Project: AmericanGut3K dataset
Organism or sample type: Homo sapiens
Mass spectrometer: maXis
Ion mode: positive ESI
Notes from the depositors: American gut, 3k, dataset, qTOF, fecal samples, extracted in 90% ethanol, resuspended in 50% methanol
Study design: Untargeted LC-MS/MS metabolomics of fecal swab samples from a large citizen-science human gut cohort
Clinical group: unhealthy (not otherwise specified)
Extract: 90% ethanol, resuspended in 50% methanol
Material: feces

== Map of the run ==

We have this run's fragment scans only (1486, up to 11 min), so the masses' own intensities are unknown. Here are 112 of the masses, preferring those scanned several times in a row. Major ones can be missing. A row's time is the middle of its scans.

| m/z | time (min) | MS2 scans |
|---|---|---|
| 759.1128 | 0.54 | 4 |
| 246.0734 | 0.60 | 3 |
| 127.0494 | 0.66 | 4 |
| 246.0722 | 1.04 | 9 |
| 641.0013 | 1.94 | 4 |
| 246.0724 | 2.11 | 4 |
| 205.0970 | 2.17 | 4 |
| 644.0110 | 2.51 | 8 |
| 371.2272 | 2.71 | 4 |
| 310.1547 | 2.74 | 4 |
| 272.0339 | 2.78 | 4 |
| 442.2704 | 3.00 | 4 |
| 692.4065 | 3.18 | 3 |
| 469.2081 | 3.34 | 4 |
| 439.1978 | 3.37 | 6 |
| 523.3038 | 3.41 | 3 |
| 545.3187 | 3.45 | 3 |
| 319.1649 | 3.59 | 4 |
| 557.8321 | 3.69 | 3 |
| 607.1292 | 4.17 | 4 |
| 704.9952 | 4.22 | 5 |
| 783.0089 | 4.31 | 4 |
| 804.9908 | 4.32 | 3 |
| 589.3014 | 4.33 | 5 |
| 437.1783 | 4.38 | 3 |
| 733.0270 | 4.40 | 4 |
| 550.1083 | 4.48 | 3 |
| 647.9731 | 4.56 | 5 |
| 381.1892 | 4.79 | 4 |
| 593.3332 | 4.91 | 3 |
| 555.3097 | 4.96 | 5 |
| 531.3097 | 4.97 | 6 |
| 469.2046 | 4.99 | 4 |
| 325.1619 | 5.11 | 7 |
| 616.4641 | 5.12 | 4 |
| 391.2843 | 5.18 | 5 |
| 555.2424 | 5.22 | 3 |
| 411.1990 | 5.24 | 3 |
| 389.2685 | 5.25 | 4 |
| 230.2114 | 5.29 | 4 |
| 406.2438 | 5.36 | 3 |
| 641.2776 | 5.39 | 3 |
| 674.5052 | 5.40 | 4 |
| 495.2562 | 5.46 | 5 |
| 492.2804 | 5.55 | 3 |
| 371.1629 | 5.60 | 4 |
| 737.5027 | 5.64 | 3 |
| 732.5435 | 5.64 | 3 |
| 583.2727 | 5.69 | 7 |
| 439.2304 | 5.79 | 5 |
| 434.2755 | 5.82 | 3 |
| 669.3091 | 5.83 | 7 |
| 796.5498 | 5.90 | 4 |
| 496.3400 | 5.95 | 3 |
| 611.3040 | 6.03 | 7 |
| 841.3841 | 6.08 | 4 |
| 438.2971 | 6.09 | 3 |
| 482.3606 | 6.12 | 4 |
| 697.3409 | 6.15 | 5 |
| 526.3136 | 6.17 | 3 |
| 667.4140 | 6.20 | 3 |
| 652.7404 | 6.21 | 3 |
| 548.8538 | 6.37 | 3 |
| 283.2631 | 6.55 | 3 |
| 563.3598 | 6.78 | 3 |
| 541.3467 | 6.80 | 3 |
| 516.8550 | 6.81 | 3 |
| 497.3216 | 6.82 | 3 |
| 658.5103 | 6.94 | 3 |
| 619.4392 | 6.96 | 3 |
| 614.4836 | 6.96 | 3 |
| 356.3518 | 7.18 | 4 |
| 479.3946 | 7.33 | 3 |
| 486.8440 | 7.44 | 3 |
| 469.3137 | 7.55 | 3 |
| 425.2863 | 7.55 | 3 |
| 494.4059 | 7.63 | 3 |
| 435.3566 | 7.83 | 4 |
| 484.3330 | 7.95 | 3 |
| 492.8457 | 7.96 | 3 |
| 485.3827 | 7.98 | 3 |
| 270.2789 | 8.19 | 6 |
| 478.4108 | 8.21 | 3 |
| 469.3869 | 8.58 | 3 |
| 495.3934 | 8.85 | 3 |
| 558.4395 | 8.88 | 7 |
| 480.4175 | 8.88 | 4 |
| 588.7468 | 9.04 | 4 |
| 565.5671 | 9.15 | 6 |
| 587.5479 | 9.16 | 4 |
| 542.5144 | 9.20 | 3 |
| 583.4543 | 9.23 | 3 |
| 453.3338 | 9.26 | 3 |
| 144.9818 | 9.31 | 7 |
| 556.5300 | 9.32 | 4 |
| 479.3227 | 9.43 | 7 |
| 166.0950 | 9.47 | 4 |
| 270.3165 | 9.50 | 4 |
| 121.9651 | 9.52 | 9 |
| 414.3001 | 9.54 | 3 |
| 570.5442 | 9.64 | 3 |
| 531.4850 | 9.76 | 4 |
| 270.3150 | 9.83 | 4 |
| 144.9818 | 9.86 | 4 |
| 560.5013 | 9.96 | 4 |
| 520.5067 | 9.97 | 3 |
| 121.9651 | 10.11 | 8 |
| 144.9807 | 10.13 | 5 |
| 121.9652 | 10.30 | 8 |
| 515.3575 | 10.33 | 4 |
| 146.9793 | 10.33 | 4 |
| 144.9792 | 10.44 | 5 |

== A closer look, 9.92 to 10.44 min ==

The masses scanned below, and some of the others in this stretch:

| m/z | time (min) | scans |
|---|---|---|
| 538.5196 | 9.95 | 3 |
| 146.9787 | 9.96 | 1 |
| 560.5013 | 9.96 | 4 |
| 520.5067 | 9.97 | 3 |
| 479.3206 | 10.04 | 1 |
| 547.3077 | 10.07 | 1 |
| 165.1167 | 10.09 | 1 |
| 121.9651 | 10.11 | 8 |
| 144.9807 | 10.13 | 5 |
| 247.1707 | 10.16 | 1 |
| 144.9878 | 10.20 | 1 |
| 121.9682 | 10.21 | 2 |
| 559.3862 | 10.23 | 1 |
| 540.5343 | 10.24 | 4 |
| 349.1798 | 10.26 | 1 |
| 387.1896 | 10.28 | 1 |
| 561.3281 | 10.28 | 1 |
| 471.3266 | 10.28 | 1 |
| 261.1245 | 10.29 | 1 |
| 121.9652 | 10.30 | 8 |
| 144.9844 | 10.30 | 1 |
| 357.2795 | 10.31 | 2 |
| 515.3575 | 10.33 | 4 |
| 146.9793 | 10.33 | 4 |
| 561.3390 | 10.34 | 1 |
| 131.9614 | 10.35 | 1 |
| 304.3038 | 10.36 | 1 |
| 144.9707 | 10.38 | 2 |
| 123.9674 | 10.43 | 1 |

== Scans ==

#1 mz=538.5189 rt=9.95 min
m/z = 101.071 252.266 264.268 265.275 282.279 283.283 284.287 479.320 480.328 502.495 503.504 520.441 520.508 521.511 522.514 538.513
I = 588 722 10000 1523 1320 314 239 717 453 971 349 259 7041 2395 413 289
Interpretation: Lipid: Cer 18:1;O2/16:0 (C34H67NO3, [M+H]+).
Annotated peaks: m/z 264.268 C18H34N+; m/z 282.279 C18H36NO+; m/z 502.495 C34H64NO+ (2 H2O lost); m/z 520.508 C34H66NO2+ (H2O lost); m/z 538.513 C34H68NO3+ (precursor)

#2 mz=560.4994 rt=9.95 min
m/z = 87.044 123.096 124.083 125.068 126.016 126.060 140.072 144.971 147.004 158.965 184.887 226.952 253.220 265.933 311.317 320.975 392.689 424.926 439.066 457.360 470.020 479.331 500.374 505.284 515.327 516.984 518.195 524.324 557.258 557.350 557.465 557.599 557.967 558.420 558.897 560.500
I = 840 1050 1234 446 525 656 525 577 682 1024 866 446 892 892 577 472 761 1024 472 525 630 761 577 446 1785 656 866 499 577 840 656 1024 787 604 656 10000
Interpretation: Comes out with scan 1, and together they fit one molecule, C34H67NO3, as [M+H]+ there and [M+Na]+ here. Without that clue: Best ion formula, uncertain: C36H66NO3+. A better scan would help confirm this.

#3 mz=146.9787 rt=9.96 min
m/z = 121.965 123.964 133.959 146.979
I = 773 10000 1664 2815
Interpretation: Likely inorganic or metal-containing ion. (p = 0.80)

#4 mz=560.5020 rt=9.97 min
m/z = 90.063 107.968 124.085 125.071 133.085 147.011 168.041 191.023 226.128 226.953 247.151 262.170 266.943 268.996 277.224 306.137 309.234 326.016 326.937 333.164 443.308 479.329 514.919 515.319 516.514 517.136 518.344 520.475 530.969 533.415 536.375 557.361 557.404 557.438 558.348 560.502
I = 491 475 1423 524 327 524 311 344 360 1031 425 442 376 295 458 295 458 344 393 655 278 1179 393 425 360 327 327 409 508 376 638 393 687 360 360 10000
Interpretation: Comes out with scan 1, and the two masses fit one molecule, C34H67NO3, as [M+H]+ there and [M+Na]+ here. From this scan alone: Best ion formula, uncertain: C36H66NO3+. A better scan would help confirm this.

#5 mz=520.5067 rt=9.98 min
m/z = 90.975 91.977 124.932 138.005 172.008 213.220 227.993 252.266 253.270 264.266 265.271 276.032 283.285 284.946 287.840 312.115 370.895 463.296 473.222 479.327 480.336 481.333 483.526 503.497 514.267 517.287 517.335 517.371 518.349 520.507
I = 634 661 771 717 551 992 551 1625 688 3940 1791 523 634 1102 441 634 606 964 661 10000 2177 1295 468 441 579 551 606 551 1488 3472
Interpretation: Elutes with scan 1, and together they fit one molecule, C34H67NO3, as [M+H]+ there and [M+H-H2O]+ here. That would make the ion C34H66NO2+.

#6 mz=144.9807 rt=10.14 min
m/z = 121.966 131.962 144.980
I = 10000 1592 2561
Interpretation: Likely inorganic or metal-containing ion. (p = 0.80)

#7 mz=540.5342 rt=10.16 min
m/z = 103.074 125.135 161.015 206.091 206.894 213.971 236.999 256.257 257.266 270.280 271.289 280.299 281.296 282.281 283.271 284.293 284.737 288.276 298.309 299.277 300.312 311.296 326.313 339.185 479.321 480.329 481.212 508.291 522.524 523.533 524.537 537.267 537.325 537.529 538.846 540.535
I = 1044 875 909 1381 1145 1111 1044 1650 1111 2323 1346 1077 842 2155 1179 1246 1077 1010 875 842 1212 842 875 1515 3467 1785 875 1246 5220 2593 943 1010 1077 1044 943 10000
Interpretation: Best ion formula, uncertain: C34H70NO3+.

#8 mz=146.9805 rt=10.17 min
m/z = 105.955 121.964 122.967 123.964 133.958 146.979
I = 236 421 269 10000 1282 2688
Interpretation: Likely inorganic or metal-containing ion. (p = 0.80)

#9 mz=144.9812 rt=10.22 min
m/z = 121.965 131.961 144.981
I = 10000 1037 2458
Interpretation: Best ion formula, uncertain: C2H7ClO3P+. A better scan would help confirm this. Much of the strong signal is not assigned to this ion.

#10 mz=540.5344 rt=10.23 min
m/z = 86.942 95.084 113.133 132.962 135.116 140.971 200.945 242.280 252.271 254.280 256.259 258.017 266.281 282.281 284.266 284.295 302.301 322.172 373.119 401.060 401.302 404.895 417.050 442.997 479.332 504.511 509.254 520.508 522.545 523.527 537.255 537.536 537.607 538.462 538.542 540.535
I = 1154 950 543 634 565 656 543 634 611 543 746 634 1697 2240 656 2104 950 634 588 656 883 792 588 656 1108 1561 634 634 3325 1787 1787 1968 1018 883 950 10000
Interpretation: Best ion formula, uncertain: C34H70NO3+.

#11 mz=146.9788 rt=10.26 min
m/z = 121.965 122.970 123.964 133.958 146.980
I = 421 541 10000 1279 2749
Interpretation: Likely inorganic or metal-containing ion. (p = 0.80)

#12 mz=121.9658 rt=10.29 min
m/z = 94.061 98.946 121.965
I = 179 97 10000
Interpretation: Likely inorganic or metal-containing ion. A better scan would help confirm this. (p = 0.69)

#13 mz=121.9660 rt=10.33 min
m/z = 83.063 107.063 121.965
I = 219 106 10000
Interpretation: Likely inorganic or metal-containing ion. A better scan would help confirm this. (p = 0.64)

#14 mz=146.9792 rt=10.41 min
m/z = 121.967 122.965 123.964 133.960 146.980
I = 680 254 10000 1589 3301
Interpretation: Likely inorganic or metal-containing ion. (p = 0.80)

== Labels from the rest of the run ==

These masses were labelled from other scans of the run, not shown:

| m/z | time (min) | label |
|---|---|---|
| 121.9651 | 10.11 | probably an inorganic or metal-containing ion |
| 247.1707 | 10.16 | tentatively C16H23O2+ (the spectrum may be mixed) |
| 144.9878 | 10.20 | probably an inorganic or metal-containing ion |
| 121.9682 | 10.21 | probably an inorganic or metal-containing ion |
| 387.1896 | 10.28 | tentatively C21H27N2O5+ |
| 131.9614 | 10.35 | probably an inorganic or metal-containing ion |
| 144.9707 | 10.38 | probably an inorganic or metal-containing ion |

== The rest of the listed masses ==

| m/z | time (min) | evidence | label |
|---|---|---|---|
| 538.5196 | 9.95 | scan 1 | Cer 18:1;O2/16:0, C34H67NO3 [M+H]+ |
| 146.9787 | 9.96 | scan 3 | probably an inorganic or metal-containing ion |
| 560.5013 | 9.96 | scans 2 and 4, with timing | tentatively C36H66NO3+, though it may just be [M+Na]+ of the molecule that gives 538.5196 (Cer 18:1;O2/16:0) |
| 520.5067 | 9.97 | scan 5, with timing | probably [M+H-H2O]+ of the molecule that gives 538.5196 (Cer 18:1;O2/16:0) |
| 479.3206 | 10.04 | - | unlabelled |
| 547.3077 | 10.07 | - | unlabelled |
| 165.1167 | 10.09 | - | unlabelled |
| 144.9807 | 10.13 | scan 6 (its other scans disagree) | probably an inorganic or metal-containing ion |
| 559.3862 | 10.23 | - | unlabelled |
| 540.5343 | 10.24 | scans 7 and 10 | tentatively C34H70NO3+ |
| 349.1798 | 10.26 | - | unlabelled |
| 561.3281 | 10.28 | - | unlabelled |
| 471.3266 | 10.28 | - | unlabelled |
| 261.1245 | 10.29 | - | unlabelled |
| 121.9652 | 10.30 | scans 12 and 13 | probably an inorganic or metal-containing ion |
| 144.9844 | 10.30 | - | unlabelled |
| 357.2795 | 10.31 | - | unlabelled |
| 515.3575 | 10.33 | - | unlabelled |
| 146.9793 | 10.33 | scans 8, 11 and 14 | probably an inorganic or metal-containing ion |
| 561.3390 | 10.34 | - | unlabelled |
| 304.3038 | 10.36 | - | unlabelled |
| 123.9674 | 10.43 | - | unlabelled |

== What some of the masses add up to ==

- At 9.95 min, 2 masses probably come from one molecule, Cer 18:1;O2/16:0 (C34H67NO3): 538.5196 [M+H]+ and 520.5067 [M+H-H2O]+.